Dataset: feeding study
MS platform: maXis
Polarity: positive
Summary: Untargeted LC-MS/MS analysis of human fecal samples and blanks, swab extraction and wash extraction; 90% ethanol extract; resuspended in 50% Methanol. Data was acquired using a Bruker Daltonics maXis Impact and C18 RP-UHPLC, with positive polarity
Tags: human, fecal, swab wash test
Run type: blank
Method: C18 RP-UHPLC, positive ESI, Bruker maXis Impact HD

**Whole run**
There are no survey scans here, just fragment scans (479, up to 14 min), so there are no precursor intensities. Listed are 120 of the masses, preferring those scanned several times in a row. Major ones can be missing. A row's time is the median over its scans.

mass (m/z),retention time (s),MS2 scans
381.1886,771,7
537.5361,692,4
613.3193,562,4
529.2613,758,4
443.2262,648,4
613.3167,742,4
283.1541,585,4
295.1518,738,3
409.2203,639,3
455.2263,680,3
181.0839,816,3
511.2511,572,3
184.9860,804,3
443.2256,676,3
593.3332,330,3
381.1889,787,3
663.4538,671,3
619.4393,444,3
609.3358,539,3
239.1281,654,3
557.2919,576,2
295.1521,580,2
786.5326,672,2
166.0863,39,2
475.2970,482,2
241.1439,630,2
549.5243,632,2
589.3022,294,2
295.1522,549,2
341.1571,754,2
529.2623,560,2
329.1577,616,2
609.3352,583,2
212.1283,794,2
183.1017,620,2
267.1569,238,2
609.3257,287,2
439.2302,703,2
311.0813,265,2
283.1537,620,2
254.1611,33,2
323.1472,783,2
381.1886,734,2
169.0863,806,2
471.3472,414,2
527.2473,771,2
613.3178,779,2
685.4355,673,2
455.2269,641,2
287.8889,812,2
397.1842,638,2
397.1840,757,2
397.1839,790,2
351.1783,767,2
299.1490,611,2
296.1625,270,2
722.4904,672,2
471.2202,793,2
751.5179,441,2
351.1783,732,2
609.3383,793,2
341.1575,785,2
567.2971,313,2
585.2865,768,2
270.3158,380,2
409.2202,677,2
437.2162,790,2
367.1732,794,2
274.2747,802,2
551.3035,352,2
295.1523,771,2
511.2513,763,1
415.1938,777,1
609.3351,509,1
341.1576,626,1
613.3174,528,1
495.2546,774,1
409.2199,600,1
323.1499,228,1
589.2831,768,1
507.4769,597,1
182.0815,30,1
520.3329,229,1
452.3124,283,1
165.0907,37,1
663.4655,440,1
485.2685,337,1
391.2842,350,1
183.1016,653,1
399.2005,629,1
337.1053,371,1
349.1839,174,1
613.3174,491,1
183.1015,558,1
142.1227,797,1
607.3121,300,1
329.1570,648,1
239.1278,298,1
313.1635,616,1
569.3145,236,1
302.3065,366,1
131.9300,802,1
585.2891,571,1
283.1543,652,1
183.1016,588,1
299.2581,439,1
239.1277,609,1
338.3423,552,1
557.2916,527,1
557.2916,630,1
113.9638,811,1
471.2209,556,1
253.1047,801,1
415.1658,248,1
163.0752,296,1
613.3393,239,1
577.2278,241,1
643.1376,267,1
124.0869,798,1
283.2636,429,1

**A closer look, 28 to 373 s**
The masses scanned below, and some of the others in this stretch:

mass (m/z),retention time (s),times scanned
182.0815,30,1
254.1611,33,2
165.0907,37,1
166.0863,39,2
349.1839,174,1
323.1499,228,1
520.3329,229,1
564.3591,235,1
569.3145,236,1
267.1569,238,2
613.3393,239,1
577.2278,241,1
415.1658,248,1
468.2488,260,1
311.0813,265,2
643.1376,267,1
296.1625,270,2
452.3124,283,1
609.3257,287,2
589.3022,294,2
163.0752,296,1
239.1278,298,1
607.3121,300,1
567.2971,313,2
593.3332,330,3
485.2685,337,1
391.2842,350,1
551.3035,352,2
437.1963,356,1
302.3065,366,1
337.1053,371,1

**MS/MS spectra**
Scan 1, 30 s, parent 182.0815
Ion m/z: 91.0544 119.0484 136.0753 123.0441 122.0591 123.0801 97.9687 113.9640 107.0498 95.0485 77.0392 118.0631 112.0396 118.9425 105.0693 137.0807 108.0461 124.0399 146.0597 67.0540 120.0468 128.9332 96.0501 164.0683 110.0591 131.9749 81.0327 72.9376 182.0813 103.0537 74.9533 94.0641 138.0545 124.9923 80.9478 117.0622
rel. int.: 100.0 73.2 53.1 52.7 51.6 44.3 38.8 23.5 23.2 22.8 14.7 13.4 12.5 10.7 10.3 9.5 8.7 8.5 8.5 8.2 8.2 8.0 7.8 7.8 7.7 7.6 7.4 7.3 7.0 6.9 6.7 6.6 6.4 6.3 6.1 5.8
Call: [M+H]+ of C9H11NO3, probably Tyrosine, NC(Cc1ccc(O)cc1)C(=O)O.
Structure candidates for C9H11NO3 [M+H]+, most likely first:
Tyrosine, NC(Cc1ccc(O)cc1)C(=O)O, p=83%
not listed, p=17%
Peak formulas, by exact mass:
67.0540 C5H7+
77.0392 C6H5+ phenyl
81.0327 C5H5O+
91.0544 C7H7+ benzyl/tropylium
94.0641 C6H8N+ (loss of C3H4O3)
95.0485 C6H7O+ (loss of C3H5NO2)
103.0537 C8H7+ (loss of CH5NO3)
105.0693 C8H9+ (loss of CH3NO3)
107.0498 C7H7O+ hydroxybenzyl
108.0461 C6H6NO+ (loss of C3H6O2)
110.0591 C6H8NO+ (loss of C3H4O2)
112.0396 C5H6NO2+ (loss of C4H6O)
119.0484 C8H7O+ (loss of CH5NO2)
122.0591 C7H8NO+ (loss of C2H4O2)
124.0399 C6H6NO2+ (loss of C3H6O)
136.0753 C8H10NO+ tyrosine immonium
138.0545 C7H8NO2+ (loss of C2H4O)
146.0597 C9H8NO+ (loss of 2 H2O)
182.0813 C9H12NO3+ (precursor)

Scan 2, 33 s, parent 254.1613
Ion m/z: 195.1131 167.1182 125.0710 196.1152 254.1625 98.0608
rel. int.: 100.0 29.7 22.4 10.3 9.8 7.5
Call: Tentatively Verpacamide A, NC(N)=NCCCC1NC(=O)C2CCCN2C1=O or a related isomer (C11H19N5O2, [M+H]+). Class: Carboxylic acids and derivatives.
Peak formulas, by exact mass:
98.0608 C5H8NO+
125.0710 C6H9N2O+
167.1182 C9H15N2O+ (loss of C2H5N3O)
254.1625 C11H20N5O2+ (precursor)

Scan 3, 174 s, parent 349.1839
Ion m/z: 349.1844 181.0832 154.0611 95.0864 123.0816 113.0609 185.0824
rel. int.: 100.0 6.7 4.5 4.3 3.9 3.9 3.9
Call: [M+Na]+ of C14H30O8, probably heptaethylene glycol, OCCOCCOCCOCCOCCOCCOCCO. Class: Organooxygen compounds. This ion alone may not settle the call.
Peak formulas, by exact mass:
95.0864 C7H11+
113.0609 C6H9O2+
185.0824 C9H13O4+
349.1844 C14H30NaO8+ (precursor)

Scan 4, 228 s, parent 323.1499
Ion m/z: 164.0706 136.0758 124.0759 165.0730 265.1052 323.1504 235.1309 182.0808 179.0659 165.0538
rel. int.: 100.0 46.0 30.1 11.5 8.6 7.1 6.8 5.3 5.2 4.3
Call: Tentative composition C15H24NaO6+. The call may need more than this one scan. Some main peaks are unassigned, so the spectrum may be mixed.

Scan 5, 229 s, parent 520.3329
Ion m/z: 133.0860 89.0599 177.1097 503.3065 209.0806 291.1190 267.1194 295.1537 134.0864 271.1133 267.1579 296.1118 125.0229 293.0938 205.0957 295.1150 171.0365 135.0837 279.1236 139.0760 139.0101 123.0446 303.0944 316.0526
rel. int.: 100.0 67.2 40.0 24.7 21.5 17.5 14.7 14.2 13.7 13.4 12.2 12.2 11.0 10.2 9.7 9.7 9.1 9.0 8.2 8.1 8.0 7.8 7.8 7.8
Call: [M+NH4]+ of C22H46O12, probably undecaethylene glycol, OCCOCCOCCOCCOCCOCCOCCOCCOCCOCCOCCO. Class: Organooxygen compounds.
Structure candidates for C22H46O12 [M+NH4]+, most likely first:
undecaethylene glycol, OCCOCCOCCOCCOCCOCCOCCOCCOCCOCCOCCO, p=74%
not listed, p=26%
Peak formulas, by exact mass:
89.0599 C4H9O2+
125.0229 C6H5O3+
133.0860 C6H13O3+
139.0760 C8H11O2+
267.1579 C15H23O4+
279.1236 C15H19O5+
503.3065 C22H47O12+ (loss of NH3)

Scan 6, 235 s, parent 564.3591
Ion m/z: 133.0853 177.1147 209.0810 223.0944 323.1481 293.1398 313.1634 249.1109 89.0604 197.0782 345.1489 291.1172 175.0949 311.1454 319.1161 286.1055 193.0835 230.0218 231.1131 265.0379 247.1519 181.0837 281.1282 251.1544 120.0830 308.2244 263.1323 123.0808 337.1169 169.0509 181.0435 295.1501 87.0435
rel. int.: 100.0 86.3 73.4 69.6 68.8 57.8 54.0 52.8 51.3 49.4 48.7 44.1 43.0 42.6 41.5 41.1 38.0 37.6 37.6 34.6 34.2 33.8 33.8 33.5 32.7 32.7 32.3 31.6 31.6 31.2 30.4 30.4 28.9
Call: Tentative composition C24H54NO13+.
Peak formulas, by exact mass:
87.0435 C4H7O2+
89.0604 C4H9O2+
133.0853 C6H13O3+
169.0509 C8H9O4+
175.0949 C8H15O4+
223.0944 C12H15O4+
247.1519 C12H23O5+
249.1109 C14H17O4+
293.1398 C16H21O5+
308.2244 C18H30NO3+

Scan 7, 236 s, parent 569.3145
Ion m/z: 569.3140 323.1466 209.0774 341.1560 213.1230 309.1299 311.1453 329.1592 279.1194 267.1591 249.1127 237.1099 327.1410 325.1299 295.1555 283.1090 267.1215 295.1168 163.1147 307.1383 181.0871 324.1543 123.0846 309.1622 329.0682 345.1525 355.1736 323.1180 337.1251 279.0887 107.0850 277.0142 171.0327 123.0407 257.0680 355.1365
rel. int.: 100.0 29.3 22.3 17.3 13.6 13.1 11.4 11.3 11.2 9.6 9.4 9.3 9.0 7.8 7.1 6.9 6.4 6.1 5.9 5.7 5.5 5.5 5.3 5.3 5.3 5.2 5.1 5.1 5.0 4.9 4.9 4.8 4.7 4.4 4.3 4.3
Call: Tentative composition C24H50NaO13+. This ion alone may not settle the call.
Peak formulas, by exact mass:
107.0850 C8H11+
249.1127 C14H17O4+
257.0680 C11H13O7+
279.0887 C14H15O6+
329.0682 C8H18NaO12+
569.3140 C24H50NaO13+ (precursor)

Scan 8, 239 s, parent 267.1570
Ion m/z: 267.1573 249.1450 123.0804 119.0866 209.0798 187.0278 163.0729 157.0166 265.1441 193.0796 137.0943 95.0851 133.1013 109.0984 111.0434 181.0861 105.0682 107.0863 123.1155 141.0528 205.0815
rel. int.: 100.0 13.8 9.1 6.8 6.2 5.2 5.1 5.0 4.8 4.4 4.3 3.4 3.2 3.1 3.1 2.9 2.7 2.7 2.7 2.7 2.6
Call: Tentative composition C15H23O4+. This scan alone may not settle the call.

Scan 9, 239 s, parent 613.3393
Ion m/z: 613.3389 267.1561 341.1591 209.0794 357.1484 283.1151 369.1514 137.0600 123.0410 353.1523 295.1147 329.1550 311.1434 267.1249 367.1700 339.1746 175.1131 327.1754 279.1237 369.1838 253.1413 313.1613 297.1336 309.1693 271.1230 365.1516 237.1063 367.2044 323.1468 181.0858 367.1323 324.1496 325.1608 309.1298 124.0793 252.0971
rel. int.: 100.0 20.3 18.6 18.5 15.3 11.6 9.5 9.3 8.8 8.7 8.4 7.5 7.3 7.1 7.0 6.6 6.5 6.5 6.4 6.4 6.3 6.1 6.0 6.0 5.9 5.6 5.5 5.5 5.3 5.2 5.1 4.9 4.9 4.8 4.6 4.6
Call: [M+Na]+ of C26H54O14, probably HO-PEG13-OH, OCCOCCOCCOCCOCCOCCOCCOCCOCCOCCOCCOCCOCCO. This ion alone may not settle the call.
Peak formulas, by exact mass:
175.1131 C12H15O+
279.1237 C15H19O5+
613.3389 C26H54NaO14+ (precursor)

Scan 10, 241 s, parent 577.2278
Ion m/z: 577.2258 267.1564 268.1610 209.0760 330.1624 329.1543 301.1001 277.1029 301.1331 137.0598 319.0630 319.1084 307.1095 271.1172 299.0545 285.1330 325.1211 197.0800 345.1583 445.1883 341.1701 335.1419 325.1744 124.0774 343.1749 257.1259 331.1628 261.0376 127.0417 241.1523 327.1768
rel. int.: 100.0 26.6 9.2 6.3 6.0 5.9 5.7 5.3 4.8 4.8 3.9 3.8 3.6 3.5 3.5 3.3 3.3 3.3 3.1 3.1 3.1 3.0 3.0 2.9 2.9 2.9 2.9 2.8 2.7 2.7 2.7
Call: Mass differences fit C5H8O4 to 445.1883. Low-mass fragments fit 124.0774 C7H10NO+. No confident formula. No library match.

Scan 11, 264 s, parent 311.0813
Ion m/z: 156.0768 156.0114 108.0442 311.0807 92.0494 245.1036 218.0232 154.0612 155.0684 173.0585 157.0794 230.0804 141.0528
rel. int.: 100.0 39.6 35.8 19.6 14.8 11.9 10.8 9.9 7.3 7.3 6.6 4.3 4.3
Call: [M+H]+ of C12H14N4O4S, probably Sulfadimethoxine, COc1cc(NS(=O)(=O)c2ccc(N)cc2)nc(OC)n1.
Structure candidates for C12H14N4O4S [M+H]+, most likely first:
Sulfadimethoxine, COc1cc(NS(=O)(=O)c2ccc(N)cc2)nc(OC)n1, p=79%
sulphamoprine, COc1cc(OC)nc(NS(=O)(=O)c2ccc(N)cc2)n1, p=9%
Sulfadoxine, COc1ncnc(NS(=O)(=O)c2ccc(N)cc2)c1OC, p=5%
not listed, p=7%
Peak formulas, by exact mass:
92.0494 C6H6N+
108.0442 C6H6NO+
154.0612 C6H8N3O2+
156.0114 C6H6NO2S+
156.0768 C6H10N3O2+
218.0232 C6H8N3O4S+ (loss of C6H7N)
245.1036 C12H13N4O2+ (loss of H2O2S)
311.0807 C12H15N4O4S+ (precursor)

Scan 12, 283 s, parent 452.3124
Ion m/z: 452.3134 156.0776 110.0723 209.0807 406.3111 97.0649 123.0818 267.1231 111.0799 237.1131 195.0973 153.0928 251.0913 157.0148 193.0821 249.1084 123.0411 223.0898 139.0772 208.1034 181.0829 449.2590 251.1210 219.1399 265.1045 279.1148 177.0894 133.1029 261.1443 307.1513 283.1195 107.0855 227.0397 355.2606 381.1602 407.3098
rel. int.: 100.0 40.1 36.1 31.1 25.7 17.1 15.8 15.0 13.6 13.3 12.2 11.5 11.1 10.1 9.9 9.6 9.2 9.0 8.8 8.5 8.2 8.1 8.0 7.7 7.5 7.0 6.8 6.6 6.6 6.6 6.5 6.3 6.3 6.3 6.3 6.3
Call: Ion C24H42N3O5+, likely [M+H]+ of C24H41N3O5; structure open. This scan alone may not settle the call.
Structure candidates for C24H41N3O5 [M+H]+, most likely first:
O=C(O)CCCCCCCCCCCCCCCCC(=O)NC(Cc1cnc[nH]1)C(=O)O (in silico), p=10%
O=C(CCCCCCCC1OC1CCCCCCCCO)NC(Cc1cnc[nH]1)C(=O)O (in silico), p=3%
not listed, p=87%
Peak formulas, by exact mass:
97.0649 C6H9O+
107.0855 C8H11+
110.0723 C5H8N3+
111.0799 C7H11O+
133.1029 C10H13+
156.0776 C6H10N3O2+
157.0148 C6H5O5+
219.1399 C14H19O2+
251.0913 C13H15O5+
261.1443 C11H21N2O5+
265.1045 C14H17O5+
307.1513 C17H23O5+
355.2606 C19H35N2O4+ (loss of C5H7NO)
452.3134 C24H42N3O5+ (precursor)

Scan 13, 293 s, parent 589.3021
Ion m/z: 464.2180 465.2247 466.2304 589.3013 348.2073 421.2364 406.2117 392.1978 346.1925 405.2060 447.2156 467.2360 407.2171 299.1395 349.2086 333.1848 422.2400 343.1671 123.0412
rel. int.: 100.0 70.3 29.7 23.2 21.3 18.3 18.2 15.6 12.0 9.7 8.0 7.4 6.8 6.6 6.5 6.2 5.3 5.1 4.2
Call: Ion C33H41N4O6+, likely [M+H]+ of C33H40N4O6; structure open.
Structure candidates for C33H40N4O6 [M+H]+, most likely first:
CC=C1C(=CC2=NC(=Cc3[nH]c(CC4NC(=O)C(CC)=C4C)c(C)c3CCC(=O)O)C(CCC(=O)O)=C2C)NC(=O)C1C (in silico), p=13%
not listed, p=87%
Peak formulas, by exact mass:
299.1395 C17H19N2O3+
333.1848 C23H25O2+
346.1925 C22H24N3O+
348.2073 C22H26N3O+
406.2117 C24H28N3O3+
447.2156 C28H31O5+
465.2247 C28H33O6+
589.3013 C33H41N4O6+ (precursor)

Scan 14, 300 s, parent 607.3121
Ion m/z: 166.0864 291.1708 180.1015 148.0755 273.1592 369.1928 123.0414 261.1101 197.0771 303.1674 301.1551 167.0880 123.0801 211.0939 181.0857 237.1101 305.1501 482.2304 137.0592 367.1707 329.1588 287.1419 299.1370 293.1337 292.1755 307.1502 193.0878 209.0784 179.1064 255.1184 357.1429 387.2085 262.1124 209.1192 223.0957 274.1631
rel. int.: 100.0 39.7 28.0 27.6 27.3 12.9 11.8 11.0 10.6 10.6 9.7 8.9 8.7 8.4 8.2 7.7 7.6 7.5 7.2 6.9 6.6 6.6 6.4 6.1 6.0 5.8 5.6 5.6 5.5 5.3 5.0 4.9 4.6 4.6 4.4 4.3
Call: Tentative composition C33H43N4O7+.
Peak formulas, by exact mass:
148.0755 C9H10NO+
166.0864 C9H12NO2+
179.1064 C11H15O2+
180.1015 C10H14NO2+
211.0939 C6H15N2O6+
273.1592 C16H21N2O2+
291.1708 C16H23N2O3+
301.1551 C17H21N2O3+
305.1501 C16H21N2O4+
367.1707 C26H23O2+

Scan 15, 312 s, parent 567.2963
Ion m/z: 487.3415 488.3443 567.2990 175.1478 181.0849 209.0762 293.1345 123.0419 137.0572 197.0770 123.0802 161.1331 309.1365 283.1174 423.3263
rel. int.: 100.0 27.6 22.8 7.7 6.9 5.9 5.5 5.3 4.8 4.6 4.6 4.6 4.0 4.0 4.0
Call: Tentative composition C28H48NaO8S+.
Peak formulas, by exact mass:
161.1331 C12H17+
175.1478 C13H19+
487.3415 C28H48NaO5+ (loss of SO3)
567.2990 C28H48NaO8S+ (precursor)

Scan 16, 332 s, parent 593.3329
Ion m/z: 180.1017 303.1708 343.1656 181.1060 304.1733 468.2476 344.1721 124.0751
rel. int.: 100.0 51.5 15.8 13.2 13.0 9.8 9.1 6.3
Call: Tentatively Urobilinogen, CCC1=C(C)C(Cc2[nH]c(Cc3[nH]c(CC4NC(=O)C(C)=C4CC)c(C)c3CCC(=O)O)c(CCC(=O)O)c2C)NC1=O (C33H44N4O6, [M+H]+).
Structure candidates for C33H44N4O6 [M+H]+, most likely first:
Urobilinogen, CCC1=C(C)C(Cc2[nH]c(Cc3[nH]c(CC4NC(=O)C(C)=C4CC)c(C)c3CCC(=O)O)c(CCC(=O)O)c2C)NC1=O, p=65%
CCC1=C(C)C(Cc2[nH]c(Cc3[nH]c(CC4NC(=O)C(CC)=C4C)c(C)c3CCC(=O)O)c(CCC(=O)O)c2C)NC1=O, p=6%
not listed, p=29%
Peak formulas, by exact mass:
124.0751 C7H10NO+
180.1017 C10H14NO2+
303.1708 C17H23N2O3+
468.2476 C26H34N3O5+

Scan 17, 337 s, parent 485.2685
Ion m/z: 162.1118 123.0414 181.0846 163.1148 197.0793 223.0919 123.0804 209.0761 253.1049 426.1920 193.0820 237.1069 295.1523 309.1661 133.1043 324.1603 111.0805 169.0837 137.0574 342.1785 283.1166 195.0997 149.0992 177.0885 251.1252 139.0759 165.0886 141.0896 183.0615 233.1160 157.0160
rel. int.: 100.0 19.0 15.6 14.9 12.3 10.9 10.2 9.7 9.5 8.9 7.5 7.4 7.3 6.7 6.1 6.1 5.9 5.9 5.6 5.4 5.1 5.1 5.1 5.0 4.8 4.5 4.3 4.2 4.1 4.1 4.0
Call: Tentative formulas, best first: C24H41N2O6S+, score 0.10. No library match.

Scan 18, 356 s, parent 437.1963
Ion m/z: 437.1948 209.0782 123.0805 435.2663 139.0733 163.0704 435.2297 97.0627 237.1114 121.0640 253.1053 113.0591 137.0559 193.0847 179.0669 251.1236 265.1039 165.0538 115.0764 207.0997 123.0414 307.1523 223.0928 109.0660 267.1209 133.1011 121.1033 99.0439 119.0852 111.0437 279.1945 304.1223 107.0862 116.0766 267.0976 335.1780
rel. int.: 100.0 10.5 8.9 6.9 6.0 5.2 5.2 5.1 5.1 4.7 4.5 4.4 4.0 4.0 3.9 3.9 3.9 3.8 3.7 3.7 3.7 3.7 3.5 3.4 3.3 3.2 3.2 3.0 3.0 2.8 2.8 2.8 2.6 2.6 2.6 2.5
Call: Low-mass fragments fit 109.0660 C7H9O+, 107.0862 C8H11+. No confident formula. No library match.

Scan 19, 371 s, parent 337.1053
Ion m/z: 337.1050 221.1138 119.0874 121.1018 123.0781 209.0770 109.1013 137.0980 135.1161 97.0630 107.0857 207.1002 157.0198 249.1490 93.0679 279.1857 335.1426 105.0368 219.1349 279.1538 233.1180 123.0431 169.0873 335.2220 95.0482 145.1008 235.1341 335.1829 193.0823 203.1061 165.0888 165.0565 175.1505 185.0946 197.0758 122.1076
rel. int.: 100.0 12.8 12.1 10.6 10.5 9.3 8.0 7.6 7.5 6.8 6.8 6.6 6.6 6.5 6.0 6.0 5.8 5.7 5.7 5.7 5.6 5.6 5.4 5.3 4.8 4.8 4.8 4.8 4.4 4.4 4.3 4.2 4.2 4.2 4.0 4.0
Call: Composition C18H18NaO5+; not identified further. This scan alone may not settle the call.

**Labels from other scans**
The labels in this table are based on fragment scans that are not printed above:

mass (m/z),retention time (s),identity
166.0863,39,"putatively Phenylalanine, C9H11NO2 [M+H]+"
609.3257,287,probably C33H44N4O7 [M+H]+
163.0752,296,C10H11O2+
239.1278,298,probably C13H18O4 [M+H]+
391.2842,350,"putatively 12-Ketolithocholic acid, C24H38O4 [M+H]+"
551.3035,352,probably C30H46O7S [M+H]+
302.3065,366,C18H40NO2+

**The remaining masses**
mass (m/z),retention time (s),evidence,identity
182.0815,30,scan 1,"likely Tyrosine, C9H11NO3 [M+H]+"
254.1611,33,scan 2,"tentatively Verpacamide A or an isomer, C11H19N5O2 [M+H]+"
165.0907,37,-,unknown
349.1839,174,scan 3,"likely heptaethylene glycol, C14H30O8 [M+Na]+, usually a lab contaminant"
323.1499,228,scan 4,tentatively C15H24NaO6+ (the spectrum may be mixed)
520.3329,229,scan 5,"likely undecaethylene glycol, C22H46O12 [M+NH4]+, usually a lab contaminant"
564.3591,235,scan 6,tentatively C24H54NO13+
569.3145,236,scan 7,tentatively C24H50NaO13+
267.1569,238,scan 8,tentatively C15H23O4+
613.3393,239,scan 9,"likely HO-PEG13-OH, C26H54O14 [M+Na]+, usually a lab contaminant"
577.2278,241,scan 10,unknown
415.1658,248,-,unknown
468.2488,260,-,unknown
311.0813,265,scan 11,"likely Sulfadimethoxine, C12H14N4O4S [M+H]+, often an added standard"
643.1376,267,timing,"probably [2M+Na]+ of the molecule that gives 311.0813 (likely Sulfadimethoxine), often an added standard"
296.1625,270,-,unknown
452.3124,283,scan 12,probably C24H41N3O5 [M+H]+
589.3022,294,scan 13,probably C33H40N4O6 [M+H]+
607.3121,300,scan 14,tentatively C33H43N4O7+
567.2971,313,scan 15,tentatively C28H48NaO8S+
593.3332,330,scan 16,"tentatively Urobilinogen, C33H44N4O6 [M+H]+"
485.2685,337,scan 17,unknown
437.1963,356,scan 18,unknown
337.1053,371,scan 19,probably C18H18NaO5+

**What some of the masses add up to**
- At 265 s, 2 masses probably come from one molecule, likely Sulfadimethoxine (C12H14N4O4S), often an added standard: 311.0813 [M+H]+ and 643.1376 [2M+Na]+.